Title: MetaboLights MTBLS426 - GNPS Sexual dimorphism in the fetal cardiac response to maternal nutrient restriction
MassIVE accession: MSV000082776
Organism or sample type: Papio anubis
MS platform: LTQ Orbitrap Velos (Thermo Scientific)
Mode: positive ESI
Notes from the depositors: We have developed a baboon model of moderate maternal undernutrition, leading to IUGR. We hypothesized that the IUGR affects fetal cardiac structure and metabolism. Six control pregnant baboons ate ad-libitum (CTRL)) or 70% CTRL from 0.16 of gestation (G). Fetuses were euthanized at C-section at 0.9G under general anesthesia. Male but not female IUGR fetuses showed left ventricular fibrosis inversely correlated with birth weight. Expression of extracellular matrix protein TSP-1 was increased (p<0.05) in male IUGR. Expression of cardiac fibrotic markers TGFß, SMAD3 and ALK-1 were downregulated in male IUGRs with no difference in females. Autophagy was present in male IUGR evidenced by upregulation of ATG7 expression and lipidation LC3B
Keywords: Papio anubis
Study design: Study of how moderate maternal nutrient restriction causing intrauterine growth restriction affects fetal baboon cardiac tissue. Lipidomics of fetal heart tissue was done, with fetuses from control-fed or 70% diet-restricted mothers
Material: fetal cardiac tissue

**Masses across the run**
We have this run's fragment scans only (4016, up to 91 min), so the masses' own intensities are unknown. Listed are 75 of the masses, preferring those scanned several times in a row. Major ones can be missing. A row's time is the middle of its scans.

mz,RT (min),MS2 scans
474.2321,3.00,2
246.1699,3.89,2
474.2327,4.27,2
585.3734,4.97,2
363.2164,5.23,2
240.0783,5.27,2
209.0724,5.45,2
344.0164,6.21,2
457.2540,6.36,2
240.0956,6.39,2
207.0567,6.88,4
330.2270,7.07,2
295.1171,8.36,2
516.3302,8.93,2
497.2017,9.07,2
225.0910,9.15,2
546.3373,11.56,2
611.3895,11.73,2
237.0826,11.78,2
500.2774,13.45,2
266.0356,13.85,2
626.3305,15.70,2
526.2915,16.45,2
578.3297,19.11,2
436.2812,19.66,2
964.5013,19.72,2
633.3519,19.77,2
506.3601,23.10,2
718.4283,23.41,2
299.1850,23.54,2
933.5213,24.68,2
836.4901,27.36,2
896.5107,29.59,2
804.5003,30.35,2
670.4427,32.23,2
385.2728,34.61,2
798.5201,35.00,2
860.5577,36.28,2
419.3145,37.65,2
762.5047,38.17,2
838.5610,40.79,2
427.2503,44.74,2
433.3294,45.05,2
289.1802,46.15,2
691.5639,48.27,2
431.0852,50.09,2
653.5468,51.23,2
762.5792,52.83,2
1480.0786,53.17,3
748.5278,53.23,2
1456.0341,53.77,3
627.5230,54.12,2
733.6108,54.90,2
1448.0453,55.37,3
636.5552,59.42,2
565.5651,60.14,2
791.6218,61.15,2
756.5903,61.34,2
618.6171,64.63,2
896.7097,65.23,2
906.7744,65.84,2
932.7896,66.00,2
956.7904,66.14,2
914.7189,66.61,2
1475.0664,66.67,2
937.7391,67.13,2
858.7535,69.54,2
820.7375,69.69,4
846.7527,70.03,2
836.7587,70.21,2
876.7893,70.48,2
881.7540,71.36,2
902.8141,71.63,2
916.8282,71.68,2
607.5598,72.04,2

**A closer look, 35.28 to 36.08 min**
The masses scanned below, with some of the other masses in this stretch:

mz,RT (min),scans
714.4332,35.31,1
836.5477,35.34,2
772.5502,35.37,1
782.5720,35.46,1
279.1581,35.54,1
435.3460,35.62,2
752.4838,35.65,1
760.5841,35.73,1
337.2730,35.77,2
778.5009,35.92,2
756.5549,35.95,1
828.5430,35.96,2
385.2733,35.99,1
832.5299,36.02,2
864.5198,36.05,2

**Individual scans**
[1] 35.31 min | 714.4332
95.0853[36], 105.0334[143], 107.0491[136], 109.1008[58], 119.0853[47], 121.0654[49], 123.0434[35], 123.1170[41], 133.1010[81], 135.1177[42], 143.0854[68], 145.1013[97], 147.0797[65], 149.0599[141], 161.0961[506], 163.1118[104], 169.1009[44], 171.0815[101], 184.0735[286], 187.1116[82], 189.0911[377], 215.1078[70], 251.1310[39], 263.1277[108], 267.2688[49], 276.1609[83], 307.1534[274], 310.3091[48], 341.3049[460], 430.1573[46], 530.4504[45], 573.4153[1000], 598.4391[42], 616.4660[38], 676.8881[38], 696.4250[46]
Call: Ion formula probably C37H65NO10P+. (p = 0.54).
Annotated peaks: 105.0334: C7H5O+; 107.0491: C7H7O+; 109.1008: C8H13+; 119.0853: C9H11+; 121.0654: C8H9O+; 123.1170: C9H15+; 133.1010: C10H13+; 135.1177: C10H15+; 143.0854: C11H11+; 145.1013: C11H13+; 147.0797: C10H11O+; 149.0599: C9H9O2+; 161.0961: C11H13O+; 163.1118: C11H15O+; 169.1009: C13H13+; 171.0815: C12H11O+; 184.0735: C5H15NO4P+; 187.1116: C13H15O+; 189.0911: C12H13O2+; 215.1078: C14H15O2+; 263.1277: C15H19O4+; 267.2688: C18H35O+; 276.1609: C16H22NO3+; 307.1534: C17H23O5+; 310.3091: C20H40NO+; 341.3049: C21H41O3+; 573.4153: C35H57O6+ loss of C2H8NO4P; 696.4250: C37H63NO9P+ loss of H2O

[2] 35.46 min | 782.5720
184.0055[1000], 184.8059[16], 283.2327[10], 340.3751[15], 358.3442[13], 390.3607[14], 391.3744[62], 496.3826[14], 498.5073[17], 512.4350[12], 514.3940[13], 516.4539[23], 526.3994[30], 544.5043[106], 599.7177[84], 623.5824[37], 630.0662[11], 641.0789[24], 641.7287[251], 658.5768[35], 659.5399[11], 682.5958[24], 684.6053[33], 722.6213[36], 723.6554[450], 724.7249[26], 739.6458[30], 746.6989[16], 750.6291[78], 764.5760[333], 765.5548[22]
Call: Ion formula probably C44H81NO8P+. A better scan would help confirm this.

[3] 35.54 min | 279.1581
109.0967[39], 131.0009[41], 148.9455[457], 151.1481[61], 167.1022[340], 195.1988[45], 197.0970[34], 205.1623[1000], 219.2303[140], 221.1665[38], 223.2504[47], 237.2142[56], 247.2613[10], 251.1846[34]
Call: Ion formula probably C16H23O4+. A better scan would help confirm this. Much of the strong signal is not assigned to this ion.

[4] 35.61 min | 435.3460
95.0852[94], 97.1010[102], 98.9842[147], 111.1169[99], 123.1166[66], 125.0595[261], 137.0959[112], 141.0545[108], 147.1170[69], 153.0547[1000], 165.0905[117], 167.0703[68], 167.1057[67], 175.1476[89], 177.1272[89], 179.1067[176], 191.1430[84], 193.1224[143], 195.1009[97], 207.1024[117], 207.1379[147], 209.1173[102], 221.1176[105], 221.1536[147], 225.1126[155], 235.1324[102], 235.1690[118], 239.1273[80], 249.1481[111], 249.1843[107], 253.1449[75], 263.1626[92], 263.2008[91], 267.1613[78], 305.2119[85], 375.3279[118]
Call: Ion formula probably C27H47O4+. (p = 0.80).
Annotated peaks: 95.0852: C7H11+; 97.1010: C7H13+; 111.1169: C8H15+; 123.1166: C9H15+; 125.0595: C7H9O2+; 137.0959: C9H13O+; 141.0545: C7H9O3+; 147.1170: C11H15+; 153.0547: C8H9O3+; 165.0905: C10H13O2+; 167.0703: C9H11O3+; 167.1057: C10H15O2+; 175.1476: C13H19+; 177.1272: C12H17O+; 179.1067: C11H15O2+; 191.1430: C13H19O+; 193.1224: C12H17O2+; 195.1009: C11H15O3+; 207.1024: C12H15O3+; 207.1379: C13H19O2+; 209.1173: C12H17O3+; 221.1176: C13H17O3+; 221.1536: C14H21O2+; 225.1126: C12H17O4+; 235.1324: C14H19O3+; 235.1690: C15H23O2+; 239.1273: C13H19O4+ loss of C14H28; 249.1481: C15H21O3+ loss of C12H26O; 249.1843: C16H25O2+ loss of C11H22O2; 253.1449: C14H21O4+ loss of C13H26; 263.1626: C16H23O3+ loss of C11H24O; 263.2008: C17H27O2+ loss of C10H20O2; 305.2119: C19H29O3+ loss of C8H18O; 375.3279: C25H43O2+ loss of C2H4O2

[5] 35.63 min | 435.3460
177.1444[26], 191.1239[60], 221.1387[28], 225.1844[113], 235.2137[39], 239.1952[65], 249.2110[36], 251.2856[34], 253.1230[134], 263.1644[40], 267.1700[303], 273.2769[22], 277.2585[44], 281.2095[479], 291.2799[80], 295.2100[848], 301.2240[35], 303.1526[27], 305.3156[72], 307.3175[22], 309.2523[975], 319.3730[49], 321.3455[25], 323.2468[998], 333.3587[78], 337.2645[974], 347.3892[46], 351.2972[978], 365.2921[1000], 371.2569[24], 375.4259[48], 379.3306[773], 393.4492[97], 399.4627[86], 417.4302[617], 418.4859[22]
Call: Ion formula probably C27H47O4+. A better scan would help confirm this. Much of the strong signal is not assigned to this ion.

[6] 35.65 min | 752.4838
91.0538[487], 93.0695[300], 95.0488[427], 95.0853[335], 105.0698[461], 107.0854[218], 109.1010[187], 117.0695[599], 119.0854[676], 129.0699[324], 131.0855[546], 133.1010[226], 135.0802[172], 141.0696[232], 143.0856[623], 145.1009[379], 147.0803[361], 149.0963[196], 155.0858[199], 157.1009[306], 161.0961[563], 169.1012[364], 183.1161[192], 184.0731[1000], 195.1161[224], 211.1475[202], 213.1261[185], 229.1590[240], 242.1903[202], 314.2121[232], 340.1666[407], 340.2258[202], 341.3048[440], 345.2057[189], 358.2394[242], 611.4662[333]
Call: Ion formula probably C41H71NO9P+. (p = 0.69).
Annotated peaks: 91.0538: C7H7+; 93.0695: C7H9+; 95.0488: C6H7O+; 95.0853: C7H11+; 105.0698: C8H9+; 107.0854: C8H11+; 109.1010: C8H13+; 117.0695: C9H9+; 119.0854: C9H11+; 129.0699: C10H9+; 131.0855: C10H11+; 133.1010: C10H13+; 135.0802: C9H11O+; 141.0696: C11H9+; 143.0856: C11H11+; 145.1009: C11H13+; 147.0803: C10H11O+; 149.0963: C10H13O+; 155.0858: C12H11+; 157.1009: C12H13+; 161.0961: C11H13O+; 169.1012: C13H13+; 183.1161: C14H15+; 184.0731: C5H15NO4P+; 195.1161: C15H15+; 211.1475: C16H19+; 229.1590: C16H21O+; 242.1903: C17H24N+; 314.2121: C20H28NO2+; 340.1666: C17H27NO4P+; 341.3048: C21H41O3+; 358.2394: C22H32NO3+; 611.4662: C39H63O5+ loss of C2H8NO4P

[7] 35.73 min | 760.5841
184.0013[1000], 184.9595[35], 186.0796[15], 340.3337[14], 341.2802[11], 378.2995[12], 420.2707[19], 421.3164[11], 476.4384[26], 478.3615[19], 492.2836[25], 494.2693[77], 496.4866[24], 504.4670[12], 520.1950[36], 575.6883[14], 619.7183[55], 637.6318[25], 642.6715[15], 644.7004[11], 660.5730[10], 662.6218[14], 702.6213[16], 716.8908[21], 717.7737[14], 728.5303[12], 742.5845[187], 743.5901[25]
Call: Ion formula probably C42H83NO8P+. (p = 0.85). Likely class: Glycerophospholipids.
Annotated peaks: 184.0013: C3H7NO6P+

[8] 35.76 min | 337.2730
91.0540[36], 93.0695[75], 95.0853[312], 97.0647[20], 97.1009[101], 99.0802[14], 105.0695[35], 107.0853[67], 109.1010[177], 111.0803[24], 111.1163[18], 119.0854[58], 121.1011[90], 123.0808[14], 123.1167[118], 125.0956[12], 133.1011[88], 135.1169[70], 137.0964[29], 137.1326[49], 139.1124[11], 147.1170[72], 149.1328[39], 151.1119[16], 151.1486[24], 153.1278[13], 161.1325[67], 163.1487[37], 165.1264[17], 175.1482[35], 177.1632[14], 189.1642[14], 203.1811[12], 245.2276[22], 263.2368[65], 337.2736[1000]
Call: Probably MG 18:2, C21H38O4, as [M+H-H2O]+. (p = 0.72).
Annotated peaks: 91.0540: C7H7+; 93.0695: C7H9+; 95.0853: C7H11+; 97.0647: C6H9O+; 97.1009: C7H13+; 99.0802: C6H11O+; 105.0695: C8H9+; 107.0853: C8H11+; 109.1010: C8H13+; 111.0803: C7H11O+; 111.1163: C8H15+; 119.0854: C9H11+; 121.1011: C9H13+; 123.0808: C8H11O+; 123.1167: C9H15+; 133.1011: C10H13+; 135.1169: C10H15+; 137.0964: C9H13O+; 137.1326: C10H17+; 147.1170: C11H15+ loss of C10H22O3; 149.1328: C11H17+ loss of C10H20O3; 151.1119: C10H15O+ loss of C11H22O2; 151.1486: C11H19+ loss of C10H18O3; 153.1278: C10H17O+ loss of C11H20O2; 161.1325: C12H17+ loss of C9H20O3; 163.1487: C12H19+ loss of C9H18O3; 165.1264: C11H17O+ loss of C10H20O2; 175.1482: C13H19+ loss of C8H18O3; 177.1632: C13H21+ loss of C8H16O3; 189.1642: C14H21+ loss of C7H16O3; 245.2276: C18H29+ loss of C3H8O3; 263.2368: C18H31O+ loss of C3H6O2; 337.2736: precursor

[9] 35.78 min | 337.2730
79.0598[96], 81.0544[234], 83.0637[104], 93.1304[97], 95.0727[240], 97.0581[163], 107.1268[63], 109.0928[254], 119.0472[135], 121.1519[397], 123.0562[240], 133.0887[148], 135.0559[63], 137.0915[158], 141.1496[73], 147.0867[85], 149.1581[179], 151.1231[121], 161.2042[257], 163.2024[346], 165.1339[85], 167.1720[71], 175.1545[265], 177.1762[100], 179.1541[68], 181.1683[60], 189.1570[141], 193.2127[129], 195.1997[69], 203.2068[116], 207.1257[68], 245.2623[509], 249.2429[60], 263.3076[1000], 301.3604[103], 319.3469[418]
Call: The ion is C21H37O3+. A better scan would help confirm this. Much of the strong signal is not assigned to this ion.

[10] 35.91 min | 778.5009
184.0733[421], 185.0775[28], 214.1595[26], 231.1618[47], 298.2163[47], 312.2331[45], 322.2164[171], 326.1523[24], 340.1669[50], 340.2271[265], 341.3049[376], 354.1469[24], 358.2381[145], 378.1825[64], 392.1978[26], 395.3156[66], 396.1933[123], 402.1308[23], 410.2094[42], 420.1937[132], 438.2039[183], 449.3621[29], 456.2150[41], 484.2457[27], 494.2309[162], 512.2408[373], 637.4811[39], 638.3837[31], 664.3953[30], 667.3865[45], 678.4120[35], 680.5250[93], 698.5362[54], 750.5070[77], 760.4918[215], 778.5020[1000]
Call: Ion formula probably C43H73NO9P+. (p = 0.74).
Annotated peaks: 184.0733: C5H15NO4P+; 214.1595: C15H20N+; 231.1618: C15H21NO+•; 298.2163: C20H28NO+; 312.2331: C21H30NO+; 322.2164: C22H28NO+; 340.1669: C17H27NO4P+; 340.2271: C22H30NO2+; 341.3049: C21H41O3+; 358.2381: C22H32NO3+; 378.1825: C20H29NO4P+; 392.1978: C21H31NO4P+; 395.3156: C24H43O4+; 438.2039: C22H33NO6P+; 449.3621: C28H49O4+; 456.2150: C22H35NO7P+; 484.2457: C24H39NO7P+; 494.2309: C25H37NO7P+; 512.2408: C25H39NO8P+; 637.4811: C41H65O5+ loss of C2H8NO4P; 638.3837: C34H57NO8P+ loss of C9H16O; 664.3953: C36H59NO8P+ loss of C7H14O; 667.3865: C35H58NO9P+•; 678.4120: C37H61NO8P+ loss of C6H12O; 680.5250: C43H70NO5+ loss of H3PO4; 698.5362: C43H72NO6+ loss of HPO3; 750.5070: C42H73NO8P+ loss of CO; 760.4918: C43H71NO8P+ loss of H2O; 778.5020: precursor

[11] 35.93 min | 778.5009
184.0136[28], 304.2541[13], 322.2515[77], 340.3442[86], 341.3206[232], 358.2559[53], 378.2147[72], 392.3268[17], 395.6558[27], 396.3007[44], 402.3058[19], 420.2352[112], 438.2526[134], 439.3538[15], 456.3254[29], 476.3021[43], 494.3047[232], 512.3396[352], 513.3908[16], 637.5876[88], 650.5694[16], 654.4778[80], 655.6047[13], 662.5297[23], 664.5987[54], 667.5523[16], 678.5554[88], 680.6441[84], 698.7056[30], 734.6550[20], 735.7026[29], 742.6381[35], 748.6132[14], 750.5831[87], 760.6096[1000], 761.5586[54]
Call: Ion formula probably C43H73NO9P+. A better scan would help confirm this. (p = 0.72).
Annotated peaks: 341.3206: C25H41+; 438.2526: C24H39O5P+•; 476.3021: C27H42NO6+; 494.3047: C27H45NO5P+; 512.3396: C31H46NO5+

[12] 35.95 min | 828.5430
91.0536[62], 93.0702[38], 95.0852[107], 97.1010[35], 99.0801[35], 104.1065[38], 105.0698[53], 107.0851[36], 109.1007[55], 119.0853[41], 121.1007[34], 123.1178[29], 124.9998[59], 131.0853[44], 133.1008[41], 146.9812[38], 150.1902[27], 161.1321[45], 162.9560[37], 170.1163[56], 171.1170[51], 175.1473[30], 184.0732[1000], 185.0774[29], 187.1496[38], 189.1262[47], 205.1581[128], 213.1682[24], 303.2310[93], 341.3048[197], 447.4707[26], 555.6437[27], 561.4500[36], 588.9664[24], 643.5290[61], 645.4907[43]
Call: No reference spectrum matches. No confident formula. By mass alone: 171.1170 C13H15+, 109.1007 C8H13+, 105.0698 C8H9+, 95.0852 C7H11+, 91.0536 C7H7+.

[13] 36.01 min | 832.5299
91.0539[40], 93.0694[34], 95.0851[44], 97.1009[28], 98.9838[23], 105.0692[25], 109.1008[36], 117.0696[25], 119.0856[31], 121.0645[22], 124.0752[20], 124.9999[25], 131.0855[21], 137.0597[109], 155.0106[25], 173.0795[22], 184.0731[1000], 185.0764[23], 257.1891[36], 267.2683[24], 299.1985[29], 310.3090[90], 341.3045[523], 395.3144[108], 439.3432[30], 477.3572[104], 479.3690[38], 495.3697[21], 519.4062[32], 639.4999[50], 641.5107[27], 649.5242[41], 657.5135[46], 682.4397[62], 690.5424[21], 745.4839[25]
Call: [M+H]+ of C43H78NO12P; a weak lead is CCCCCCCCCCCCCCCCCC(=O)OCC(COP(=O)(O)OCCN)OC(=O)CCCC=CCC1C2CC(OO2)C1C=CC(CCCCC)OO or something close to it. A better scan would help confirm this. (p = 0.51).
Ranked candidates for C43H78NO12P [M+H]+: CCCCCCCCCCCCCCCCCC(=O)OCC(COP(=O)(O)OCCN)OC(=O)CCCC=CCC1C2CC(OO2)C1C=CC(CCCCC)OO 0.15; CCC=CCC(O)C=CC1OC(O)CC(O)C1CC=CCCCC(=O)OC(COC(=O)CCCCCCCCCCCCCCCCC)COP(=O)(O)OCCN 0.04; CCCCCCC=CCCCCCCCCCC(=O)OC(COC(=O)CCCC=CCC1C(O)CC(O)OC1C=CC(O)CCCCC)COP(=O)(O)OCCN 0.03; other 0.78
Annotated peaks: 95.0851: C7H11+; 137.0597: C8H9O2+; 184.0731: C5H15NO4P+; 310.3090: C20H40NO+; 341.3045: C21H41O3+; 395.3144: C24H43O4+; 477.3572: C29H49O5+; 649.5242: C36H73O9+ loss of C7H6NO3P

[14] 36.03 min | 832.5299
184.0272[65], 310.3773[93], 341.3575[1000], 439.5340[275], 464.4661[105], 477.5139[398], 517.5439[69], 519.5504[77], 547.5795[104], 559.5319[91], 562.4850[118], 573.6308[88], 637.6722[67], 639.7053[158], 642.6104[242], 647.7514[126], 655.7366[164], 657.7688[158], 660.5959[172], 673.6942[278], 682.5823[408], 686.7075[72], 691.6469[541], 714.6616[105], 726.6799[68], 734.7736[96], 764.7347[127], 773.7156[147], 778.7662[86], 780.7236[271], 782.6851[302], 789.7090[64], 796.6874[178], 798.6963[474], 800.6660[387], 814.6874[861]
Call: Ion formula probably C43H79NO12P+. A better scan would help confirm this. Much of the strong signal is not assigned to this ion.

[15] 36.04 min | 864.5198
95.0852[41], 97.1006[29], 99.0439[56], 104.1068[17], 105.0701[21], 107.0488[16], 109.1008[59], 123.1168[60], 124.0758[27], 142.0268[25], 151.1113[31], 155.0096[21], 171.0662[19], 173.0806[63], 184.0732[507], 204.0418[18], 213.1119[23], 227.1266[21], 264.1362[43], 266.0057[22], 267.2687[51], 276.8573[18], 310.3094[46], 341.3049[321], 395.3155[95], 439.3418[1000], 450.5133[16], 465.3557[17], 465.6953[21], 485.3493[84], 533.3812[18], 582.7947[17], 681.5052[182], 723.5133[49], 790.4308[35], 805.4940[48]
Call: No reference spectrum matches. No confident formula. By mass alone: 123.1168 C9H15+, 109.1008 C8H13+.

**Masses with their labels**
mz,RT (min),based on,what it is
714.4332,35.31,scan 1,tentatively C37H65NO10P+
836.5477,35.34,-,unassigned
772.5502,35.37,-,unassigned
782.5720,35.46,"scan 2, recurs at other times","tentatively C44H81NO8P+ (perhaps background, or a peak's tail)"
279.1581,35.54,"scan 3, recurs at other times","tentatively C16H23O4+ (the spectrum may be mixed) (perhaps background, or a peak's tail)"
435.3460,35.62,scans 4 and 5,tentatively C27H47O4+
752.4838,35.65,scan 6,tentatively C41H71NO9P+
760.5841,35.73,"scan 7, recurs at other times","tentatively C42H83NO8P+ (perhaps background, or a peak's tail)"
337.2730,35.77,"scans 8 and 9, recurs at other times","likely MG 18:2, C21H38O4 [M+H-H2O]+ (perhaps background, or a peak's tail)"
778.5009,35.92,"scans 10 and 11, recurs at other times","tentatively C43H73NO9P+ (perhaps background, or a peak's tail)"
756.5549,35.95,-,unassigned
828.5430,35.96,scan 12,unassigned
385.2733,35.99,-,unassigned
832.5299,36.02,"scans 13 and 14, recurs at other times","tentatively CCCCCCCCCCCCCCCCCC(=O)OCC(COP(=O)(O)OCCN)OC(=O)CCCC=CCC1C2CC(OO2)C1C=CC(CCCCC)OO or an isomer, C43H78NO12P [M+H]+ (perhaps background, or a peak's tail)"
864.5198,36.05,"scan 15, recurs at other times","unassigned (perhaps background, or a peak's tail)"